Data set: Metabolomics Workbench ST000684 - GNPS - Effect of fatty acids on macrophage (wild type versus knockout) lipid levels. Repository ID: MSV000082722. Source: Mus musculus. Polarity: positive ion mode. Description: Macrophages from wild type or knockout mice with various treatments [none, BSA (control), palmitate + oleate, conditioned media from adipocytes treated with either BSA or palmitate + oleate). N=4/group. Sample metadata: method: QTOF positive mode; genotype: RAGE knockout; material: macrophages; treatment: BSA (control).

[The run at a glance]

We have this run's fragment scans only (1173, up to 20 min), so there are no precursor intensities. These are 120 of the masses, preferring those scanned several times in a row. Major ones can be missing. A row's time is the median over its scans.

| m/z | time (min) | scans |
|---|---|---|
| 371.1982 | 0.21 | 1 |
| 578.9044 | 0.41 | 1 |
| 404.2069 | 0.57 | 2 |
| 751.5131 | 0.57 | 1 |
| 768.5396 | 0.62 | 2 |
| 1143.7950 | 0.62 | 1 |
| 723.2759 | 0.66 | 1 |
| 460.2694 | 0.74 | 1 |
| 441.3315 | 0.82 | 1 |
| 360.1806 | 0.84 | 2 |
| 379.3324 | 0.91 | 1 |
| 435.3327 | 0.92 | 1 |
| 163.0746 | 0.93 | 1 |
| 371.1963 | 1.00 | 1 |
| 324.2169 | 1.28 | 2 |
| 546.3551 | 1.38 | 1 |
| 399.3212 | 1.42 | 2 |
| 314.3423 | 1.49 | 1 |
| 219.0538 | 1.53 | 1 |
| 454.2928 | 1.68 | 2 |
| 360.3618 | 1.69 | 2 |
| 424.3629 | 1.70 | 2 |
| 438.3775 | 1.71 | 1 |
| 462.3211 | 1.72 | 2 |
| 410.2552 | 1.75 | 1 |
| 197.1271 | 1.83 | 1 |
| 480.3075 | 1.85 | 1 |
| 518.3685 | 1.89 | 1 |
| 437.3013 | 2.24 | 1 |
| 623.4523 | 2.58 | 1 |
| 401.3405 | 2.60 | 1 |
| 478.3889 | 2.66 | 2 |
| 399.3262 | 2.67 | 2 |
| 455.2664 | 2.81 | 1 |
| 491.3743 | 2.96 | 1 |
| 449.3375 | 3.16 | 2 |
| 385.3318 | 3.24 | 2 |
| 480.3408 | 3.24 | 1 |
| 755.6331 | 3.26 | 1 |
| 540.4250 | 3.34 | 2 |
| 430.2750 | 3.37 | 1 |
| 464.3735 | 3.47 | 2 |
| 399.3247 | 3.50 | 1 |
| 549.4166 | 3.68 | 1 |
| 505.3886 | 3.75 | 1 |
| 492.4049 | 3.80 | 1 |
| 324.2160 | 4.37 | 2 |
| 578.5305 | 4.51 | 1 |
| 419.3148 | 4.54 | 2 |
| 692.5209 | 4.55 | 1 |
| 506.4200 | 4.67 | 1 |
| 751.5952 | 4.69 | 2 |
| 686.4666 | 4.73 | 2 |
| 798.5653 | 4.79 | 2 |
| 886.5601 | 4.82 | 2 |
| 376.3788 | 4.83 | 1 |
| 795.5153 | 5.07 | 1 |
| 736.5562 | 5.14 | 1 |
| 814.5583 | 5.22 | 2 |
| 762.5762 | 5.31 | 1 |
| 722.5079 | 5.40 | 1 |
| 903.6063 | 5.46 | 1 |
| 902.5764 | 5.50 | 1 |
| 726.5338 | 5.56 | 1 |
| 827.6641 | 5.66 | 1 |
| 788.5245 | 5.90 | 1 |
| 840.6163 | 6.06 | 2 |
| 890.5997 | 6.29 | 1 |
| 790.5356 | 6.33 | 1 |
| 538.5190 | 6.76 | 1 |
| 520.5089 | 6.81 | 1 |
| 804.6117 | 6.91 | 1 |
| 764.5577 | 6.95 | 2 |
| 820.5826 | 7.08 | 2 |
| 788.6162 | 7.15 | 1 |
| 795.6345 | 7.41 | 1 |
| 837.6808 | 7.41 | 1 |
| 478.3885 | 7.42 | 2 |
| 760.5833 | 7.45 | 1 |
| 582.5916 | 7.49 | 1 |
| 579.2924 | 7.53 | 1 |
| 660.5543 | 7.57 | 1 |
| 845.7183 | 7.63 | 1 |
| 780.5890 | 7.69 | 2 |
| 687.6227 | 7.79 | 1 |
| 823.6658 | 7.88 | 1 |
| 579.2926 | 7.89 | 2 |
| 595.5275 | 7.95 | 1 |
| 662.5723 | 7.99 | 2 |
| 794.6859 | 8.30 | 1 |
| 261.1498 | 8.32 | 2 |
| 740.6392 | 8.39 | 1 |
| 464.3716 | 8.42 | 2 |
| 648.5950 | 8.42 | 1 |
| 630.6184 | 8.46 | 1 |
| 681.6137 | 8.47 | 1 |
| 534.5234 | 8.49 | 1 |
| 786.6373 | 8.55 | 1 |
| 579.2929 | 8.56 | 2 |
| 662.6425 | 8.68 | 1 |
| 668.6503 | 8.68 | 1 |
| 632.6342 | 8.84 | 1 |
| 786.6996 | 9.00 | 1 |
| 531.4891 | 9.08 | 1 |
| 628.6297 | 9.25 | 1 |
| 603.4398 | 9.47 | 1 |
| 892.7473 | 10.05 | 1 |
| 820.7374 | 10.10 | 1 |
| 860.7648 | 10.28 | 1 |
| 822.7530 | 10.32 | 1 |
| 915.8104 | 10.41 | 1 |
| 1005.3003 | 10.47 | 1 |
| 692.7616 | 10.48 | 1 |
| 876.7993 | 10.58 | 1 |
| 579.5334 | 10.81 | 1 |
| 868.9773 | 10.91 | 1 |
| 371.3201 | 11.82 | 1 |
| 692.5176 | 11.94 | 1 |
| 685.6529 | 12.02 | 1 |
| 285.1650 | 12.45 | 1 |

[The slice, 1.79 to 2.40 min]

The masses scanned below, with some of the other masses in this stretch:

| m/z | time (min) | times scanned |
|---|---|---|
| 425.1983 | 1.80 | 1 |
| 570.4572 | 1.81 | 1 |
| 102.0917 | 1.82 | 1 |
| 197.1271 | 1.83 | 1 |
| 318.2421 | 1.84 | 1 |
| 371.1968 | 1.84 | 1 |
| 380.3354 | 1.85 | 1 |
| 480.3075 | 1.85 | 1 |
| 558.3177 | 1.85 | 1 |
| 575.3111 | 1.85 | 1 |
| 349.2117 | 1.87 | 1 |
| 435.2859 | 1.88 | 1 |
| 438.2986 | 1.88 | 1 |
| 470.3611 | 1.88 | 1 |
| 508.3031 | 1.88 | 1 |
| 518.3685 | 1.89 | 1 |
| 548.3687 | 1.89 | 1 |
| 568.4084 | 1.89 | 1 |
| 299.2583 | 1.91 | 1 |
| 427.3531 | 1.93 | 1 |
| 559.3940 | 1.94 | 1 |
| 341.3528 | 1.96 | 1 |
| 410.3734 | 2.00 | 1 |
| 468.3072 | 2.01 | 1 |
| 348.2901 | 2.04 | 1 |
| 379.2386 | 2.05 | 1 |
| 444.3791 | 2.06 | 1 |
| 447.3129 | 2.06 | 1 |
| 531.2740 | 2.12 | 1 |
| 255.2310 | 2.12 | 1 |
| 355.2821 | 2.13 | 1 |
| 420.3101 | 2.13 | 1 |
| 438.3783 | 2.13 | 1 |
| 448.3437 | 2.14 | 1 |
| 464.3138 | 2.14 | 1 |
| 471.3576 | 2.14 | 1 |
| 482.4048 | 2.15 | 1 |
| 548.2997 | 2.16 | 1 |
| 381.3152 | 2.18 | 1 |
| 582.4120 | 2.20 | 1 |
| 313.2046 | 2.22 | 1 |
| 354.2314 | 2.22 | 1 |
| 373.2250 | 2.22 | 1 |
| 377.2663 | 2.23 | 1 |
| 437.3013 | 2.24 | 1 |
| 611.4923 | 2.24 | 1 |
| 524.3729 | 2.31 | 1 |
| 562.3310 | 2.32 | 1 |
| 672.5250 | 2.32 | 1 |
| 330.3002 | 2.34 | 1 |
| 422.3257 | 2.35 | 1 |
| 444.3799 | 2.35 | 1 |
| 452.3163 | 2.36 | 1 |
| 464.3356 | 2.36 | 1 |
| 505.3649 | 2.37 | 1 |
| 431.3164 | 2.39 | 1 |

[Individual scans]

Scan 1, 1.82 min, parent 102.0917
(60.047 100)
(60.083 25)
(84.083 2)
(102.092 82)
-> Tentative composition C5H12NO+.

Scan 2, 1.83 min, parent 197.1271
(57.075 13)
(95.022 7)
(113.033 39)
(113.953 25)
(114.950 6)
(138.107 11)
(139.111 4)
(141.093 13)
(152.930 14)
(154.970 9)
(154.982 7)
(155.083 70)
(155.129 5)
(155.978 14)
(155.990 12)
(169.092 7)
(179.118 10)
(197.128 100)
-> Tentative composition C10H17N2O2+. The call may need more than this one scan.

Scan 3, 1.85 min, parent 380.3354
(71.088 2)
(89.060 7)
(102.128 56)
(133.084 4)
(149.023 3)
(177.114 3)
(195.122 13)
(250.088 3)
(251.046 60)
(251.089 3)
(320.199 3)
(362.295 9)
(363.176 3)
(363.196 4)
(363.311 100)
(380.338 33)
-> The ion is C20H46NO5+. Class: Organooxygen compounds.
Peak formulas, by exact mass: m/z 380.338 C20H46NO5+ precursor; m/z 363.311 C20H43O5+; m/z 195.122 C8H19O5+

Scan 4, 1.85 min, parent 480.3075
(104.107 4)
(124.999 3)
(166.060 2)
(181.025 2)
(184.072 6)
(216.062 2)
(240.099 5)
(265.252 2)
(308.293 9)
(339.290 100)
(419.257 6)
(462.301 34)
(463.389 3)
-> The ion is C23H47NO7P+. Class: Glycerophospholipids.
Peak formulas, by exact mass: m/z 419.257 C21H40O6P+; m/z 339.290 C21H39O3+; m/z 308.293 C20H38NO+; m/z 240.099 C8H19NO5P+; m/z 184.072 C5H15NO4P+

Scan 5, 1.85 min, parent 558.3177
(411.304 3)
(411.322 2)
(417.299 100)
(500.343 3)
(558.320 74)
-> Tentative composition C28H49NO8P+. Class: Glycerophospholipids.
Peak formulas, by exact mass: m/z 558.320 C28H49NO8P+ precursor; m/z 417.299 C26H41O4+

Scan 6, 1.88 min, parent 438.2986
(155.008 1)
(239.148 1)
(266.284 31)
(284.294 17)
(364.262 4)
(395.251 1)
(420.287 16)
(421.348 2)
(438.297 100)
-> Lipid LPE O-16:1 (C21H44NO6P, [M+H]+), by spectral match. Compound class: ether lysophosphatidylethanolamine.
Peak formulas, by exact mass: m/z 438.297 C21H45NO6P+ precursor; m/z 420.287 C21H43NO5P+; m/z 364.262 C18H39NO4P+; m/z 284.294 C18H38NO+; m/z 266.284 C18H36N+

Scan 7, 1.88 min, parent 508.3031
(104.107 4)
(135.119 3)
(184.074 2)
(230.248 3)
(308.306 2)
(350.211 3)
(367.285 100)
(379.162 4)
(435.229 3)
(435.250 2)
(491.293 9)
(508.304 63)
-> Tentative composition C24H47NO8P+. Class: Glycerophospholipids.
Peak formulas, by exact mass: m/z 508.304 C24H47NO8P+ precursor; m/z 367.285 C22H39O4+

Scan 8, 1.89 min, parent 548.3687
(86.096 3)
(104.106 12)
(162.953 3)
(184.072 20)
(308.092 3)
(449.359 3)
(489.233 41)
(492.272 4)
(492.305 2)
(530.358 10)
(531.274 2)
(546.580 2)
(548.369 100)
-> Lipid: LPC 20:2 (C28H54NO7P, [M+H]+).
Peak formulas, by exact mass: m/z 548.369 C28H55NO7P+ precursor; m/z 530.358 C28H53NO6P+; m/z 492.305 C24H47NO7P+; m/z 184.072 C5H15NO4P+; m/z 104.106 C5H14NO+; m/z 86.096 C5H12N+

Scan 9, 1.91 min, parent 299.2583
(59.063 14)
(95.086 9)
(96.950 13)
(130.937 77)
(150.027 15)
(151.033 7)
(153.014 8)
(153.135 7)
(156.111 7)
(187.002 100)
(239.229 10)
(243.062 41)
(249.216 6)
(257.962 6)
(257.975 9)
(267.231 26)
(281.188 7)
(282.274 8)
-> Tentative composition C18H35O3+.

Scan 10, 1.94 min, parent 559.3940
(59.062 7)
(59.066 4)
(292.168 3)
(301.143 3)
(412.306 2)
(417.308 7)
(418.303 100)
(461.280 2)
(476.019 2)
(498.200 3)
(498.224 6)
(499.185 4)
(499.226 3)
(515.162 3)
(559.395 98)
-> The ion is C29H55N2O8+. This ion alone may not settle the call.

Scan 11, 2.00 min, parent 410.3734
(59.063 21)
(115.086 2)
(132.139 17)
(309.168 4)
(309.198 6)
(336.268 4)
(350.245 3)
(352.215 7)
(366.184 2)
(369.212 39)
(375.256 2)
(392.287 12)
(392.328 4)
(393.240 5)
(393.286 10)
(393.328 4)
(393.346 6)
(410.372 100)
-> Precursor loses NH3 to 393.346. Small ions: 132.139 C7H18NO+, 115.086 C5H11N2O+.

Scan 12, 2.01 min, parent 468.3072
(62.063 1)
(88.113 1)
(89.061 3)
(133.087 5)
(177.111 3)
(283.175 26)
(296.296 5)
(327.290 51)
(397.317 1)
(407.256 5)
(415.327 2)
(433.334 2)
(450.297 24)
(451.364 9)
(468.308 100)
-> Level 3: LPE 17:0 | C22H46NO7P | [M+H]+.
Peak formulas, by exact mass: m/z 468.308 C22H47NO7P+ precursor; m/z 450.297 C22H45NO6P+; m/z 407.256 C20H40O6P+; m/z 327.290 C20H39O3+; m/z 296.296 C19H38NO+; m/z 177.111 C8H17O4+; m/z 133.087 C6H13O3+

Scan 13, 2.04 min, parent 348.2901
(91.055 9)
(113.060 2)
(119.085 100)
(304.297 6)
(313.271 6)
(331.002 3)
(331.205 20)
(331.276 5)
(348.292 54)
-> Tentative formulas, best first: C22H38NO2+ 0.50. Small ions: 119.085 C9H11+.

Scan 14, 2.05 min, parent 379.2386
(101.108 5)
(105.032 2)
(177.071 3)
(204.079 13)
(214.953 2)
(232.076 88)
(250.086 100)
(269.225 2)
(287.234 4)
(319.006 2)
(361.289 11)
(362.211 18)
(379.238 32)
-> [M+NH4]+ of C24H27NO2: Octocrylene, CCCCC(CC)COC(=O)C(C#N)=C(c1ccccc1)c1ccccc1. Class: Benzene and substituted derivatives.
Chance of each structure for C24H27NO2 [M+NH4]+: Octocrylene, CCCCC(CC)COC(=O)C(C#N)=C(c1ccccc1)c1ccccc1 (0.92); other (0.08)
Peak formulas, by exact mass: m/z 379.238 C24H31N2O2+ precursor; m/z 362.211 C24H28NO2+; m/z 250.086 C16H12NO2+; m/z 204.079 C15H10N+; m/z 101.108 C5H13N2+

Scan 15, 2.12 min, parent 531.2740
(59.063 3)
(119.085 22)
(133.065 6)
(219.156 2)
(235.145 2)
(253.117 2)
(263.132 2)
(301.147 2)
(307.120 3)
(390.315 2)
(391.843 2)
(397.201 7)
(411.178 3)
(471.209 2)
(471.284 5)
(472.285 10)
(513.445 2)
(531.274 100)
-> Tentative composition C33H39O6+. This ion alone may not settle the call.
Peak formulas, by exact mass: m/z 531.274 C33H39O6+ precursor; m/z 411.178 C24H27O6+; m/z 397.201 C24H29O5+; m/z 133.065 C9H9O+; m/z 119.085 C9H11+

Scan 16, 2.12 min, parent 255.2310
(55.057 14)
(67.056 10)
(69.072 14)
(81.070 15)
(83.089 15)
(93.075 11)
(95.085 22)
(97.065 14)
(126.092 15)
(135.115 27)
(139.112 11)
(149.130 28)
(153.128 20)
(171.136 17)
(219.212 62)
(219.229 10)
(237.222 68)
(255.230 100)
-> The ion is C16H31O2+. A better scan would help confirm this.

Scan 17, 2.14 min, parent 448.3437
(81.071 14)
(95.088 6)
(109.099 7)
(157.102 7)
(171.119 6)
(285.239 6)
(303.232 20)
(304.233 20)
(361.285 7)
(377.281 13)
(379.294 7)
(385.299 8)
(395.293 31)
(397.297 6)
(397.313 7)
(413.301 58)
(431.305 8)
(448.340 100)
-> Tentative composition C27H46NO4+.

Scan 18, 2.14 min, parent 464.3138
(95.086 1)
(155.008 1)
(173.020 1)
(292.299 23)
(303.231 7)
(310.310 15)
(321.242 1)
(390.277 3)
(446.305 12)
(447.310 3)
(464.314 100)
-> Lipid LPE O-18:2 (C23H46NO6P, [M+H]+); chains and positions are not fixed.
Peak formulas, by exact mass: m/z 464.314 C23H47NO6P+ precursor; m/z 446.305 C23H45NO5P+; m/z 390.277 C20H41NO4P+; m/z 321.242 C20H33O3+; m/z 310.310 C20H40NO+; m/z 303.231 C20H31O2+; m/z 292.299 C20H38N+

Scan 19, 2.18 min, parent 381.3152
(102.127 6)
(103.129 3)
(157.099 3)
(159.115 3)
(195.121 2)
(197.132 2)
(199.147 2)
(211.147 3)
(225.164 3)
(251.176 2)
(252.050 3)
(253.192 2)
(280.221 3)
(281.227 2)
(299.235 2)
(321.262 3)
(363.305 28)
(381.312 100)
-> Precursor loses H2O to 363.305. Small ions: 102.127 C6H16N+.

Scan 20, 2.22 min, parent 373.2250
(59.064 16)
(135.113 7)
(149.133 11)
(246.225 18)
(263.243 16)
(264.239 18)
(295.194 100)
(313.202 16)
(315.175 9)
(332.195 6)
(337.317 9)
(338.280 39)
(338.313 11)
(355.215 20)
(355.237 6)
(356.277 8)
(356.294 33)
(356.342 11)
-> Precursor loses H2O to 355.215, C2H4O2 to 313.202. Small ions: 149.133 C11H17+.

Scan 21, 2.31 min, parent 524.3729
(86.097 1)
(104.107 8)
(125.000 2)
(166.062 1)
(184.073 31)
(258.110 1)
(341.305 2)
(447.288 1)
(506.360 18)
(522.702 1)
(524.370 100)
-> Fragments are those of a lysophosphatidylcholine. Mass fits LPC 18:0, C26H54NO7P, as [M+H]+.
Peak formulas, by exact mass: m/z 524.370 C26H55NO7P+ precursor; m/z 506.360 C26H53NO6P+; m/z 341.305 C21H41O3+; m/z 184.073 C5H15NO4P+; m/z 125.000 C2H6O4P+; m/z 104.107 C5H14NO+

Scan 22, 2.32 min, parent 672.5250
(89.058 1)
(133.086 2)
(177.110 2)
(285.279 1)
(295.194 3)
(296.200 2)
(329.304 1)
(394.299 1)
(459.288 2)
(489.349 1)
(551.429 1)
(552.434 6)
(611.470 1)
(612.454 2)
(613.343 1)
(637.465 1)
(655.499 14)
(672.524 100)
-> Tentative composition C34H74NO11+. The call may need more than this one scan.
Chance of each structure for C34H70O11 [M+NH4]+: CCCCCCCCCCCCCCOCCOCCOCCOCCOCCOCCOCCOCCOCCOCCO (0.26); other (0.74)
Peak formulas, by exact mass: m/z 672.524 C34H74NO11+ precursor; m/z 655.499 C34H71O11+; m/z 611.470 C32H67O10+; m/z 552.434 C33H60O6+•; m/z 329.304 C20H41O3+; m/z 296.200 C20H26NO+; m/z 295.194 C20H25NO+•; m/z 285.279 C18H37O2+; m/z 133.086 C6H13O3+

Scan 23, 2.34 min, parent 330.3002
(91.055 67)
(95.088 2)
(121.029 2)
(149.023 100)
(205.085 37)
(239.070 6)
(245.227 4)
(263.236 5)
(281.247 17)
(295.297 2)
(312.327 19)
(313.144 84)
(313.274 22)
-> The ion is C19H40NO3+.

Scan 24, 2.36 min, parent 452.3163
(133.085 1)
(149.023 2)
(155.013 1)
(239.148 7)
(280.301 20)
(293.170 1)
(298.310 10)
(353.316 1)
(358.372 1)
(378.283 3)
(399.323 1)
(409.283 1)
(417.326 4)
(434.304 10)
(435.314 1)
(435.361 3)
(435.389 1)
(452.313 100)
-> Lipid LPE O-17:1 (C22H46NO6P, [M+H]+); chains and positions are not fixed.
Peak formulas, by exact mass: m/z 452.313 C22H47NO6P+ precursor; m/z 434.304 C22H45NO5P+; m/z 298.310 C19H40NO+; m/z 280.301 C19H38N+; m/z 149.023 C8H5O3+

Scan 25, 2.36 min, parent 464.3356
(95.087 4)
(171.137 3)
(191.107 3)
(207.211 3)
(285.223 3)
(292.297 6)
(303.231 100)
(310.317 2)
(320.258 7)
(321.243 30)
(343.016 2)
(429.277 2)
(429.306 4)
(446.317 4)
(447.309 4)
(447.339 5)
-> The ion is C27H46NO5+.
Chance of each structure for C27H42O5 [M+NH4]+: CC(C)CCCC(C)C1CCC2C(=CC(=O)OC3(C)CCC(O)CC3=O)C(=O)CCC21C (0.18); other (0.82)
Peak formulas, by exact mass: m/z 447.309 C27H43O5+; m/z 321.243 C20H33O3+; m/z 320.258 C20H34NO2+; m/z 303.231 C20H31O2+

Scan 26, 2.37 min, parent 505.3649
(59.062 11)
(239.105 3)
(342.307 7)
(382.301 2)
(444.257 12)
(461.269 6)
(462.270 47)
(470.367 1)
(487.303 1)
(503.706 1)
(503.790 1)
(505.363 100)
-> Tentative composition C29H49N2O5+. This ion alone may not settle the call.

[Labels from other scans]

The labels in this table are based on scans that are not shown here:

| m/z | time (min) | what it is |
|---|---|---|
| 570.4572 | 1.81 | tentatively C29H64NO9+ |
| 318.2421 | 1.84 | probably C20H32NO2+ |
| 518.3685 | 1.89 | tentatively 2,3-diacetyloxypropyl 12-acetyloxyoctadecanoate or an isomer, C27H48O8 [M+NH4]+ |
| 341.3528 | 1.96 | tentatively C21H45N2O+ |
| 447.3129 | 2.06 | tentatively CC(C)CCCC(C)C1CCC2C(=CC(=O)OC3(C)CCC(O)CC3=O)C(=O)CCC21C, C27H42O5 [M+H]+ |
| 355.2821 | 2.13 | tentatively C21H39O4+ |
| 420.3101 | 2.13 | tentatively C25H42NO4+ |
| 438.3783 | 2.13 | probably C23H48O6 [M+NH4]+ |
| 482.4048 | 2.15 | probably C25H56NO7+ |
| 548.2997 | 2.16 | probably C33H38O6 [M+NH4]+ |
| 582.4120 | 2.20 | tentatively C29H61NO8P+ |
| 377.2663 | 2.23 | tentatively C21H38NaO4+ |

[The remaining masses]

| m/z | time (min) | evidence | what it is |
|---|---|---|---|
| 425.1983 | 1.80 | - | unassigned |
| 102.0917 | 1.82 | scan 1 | tentatively C5H12NO+ |
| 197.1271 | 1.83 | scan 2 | tentatively C10H17N2O2+ |
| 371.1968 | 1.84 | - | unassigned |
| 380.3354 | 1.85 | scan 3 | C20H46NO5+ |
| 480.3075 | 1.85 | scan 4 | C23H47NO7P+ |
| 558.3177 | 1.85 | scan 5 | tentatively C28H49NO8P+ |
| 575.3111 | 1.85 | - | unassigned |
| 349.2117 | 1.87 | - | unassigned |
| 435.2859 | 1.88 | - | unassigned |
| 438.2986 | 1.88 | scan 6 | putatively LPE O-16:1, C21H44NO6P [M+H]+ |
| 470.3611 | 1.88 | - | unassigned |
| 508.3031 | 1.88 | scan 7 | tentatively C24H47NO8P+ |
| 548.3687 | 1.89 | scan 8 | LPC 20:2, C28H54NO7P [M+H]+ |
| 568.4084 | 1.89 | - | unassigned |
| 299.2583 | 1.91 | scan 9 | tentatively C18H35O3+ |
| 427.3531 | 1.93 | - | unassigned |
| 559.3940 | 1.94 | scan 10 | probably C29H55N2O8+ |
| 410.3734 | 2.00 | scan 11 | unassigned |
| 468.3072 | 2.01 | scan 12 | LPE 17:0, C22H46NO7P [M+H]+ |
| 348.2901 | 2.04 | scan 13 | unassigned |
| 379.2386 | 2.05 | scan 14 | Octocrylene, C24H27NO2 [M+NH4]+, usually a lab contaminant |
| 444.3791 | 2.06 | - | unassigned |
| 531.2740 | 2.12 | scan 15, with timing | probably [M+H]+ of the molecule that gives 548.2997 (C33H38O6) |
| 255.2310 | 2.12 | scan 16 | probably C16H31O2+ |
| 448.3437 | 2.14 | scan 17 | tentatively C27H46NO4+ |
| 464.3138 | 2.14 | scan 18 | LPE O-18:2, C23H46NO6P [M+H]+ |
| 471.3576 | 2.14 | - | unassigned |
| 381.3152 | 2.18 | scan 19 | unassigned |
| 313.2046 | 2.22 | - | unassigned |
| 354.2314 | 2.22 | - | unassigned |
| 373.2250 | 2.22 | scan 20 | unassigned |
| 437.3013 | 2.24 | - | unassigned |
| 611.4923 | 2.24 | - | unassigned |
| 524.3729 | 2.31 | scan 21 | LPC 18:0, C26H54NO7P [M+H]+ |
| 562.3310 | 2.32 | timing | probably [M+K]+ of the molecule that gives 524.3729 (LPC 18:0) |
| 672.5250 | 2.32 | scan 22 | tentatively C34H74NO11+ |
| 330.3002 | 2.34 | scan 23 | probably C19H40NO3+ |
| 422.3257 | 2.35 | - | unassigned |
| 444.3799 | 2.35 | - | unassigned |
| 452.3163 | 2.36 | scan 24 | LPE O-17:1, C22H46NO6P [M+H]+ |
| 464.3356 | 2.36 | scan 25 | C27H46NO5+ |
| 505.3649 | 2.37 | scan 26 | tentatively C29H49N2O5+ |
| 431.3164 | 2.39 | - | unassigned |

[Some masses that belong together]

- At 2.16 min, 2 masses probably come from one molecule, C33H38O6: 548.2997 [M+NH4]+ and 531.2740 [M+H]+.
- At 2.31 min, 2 masses probably come from one molecule, LPC 18:0 (C26H54NO7P): 524.3729 [M+H]+ and 562.3310 [M+K]+.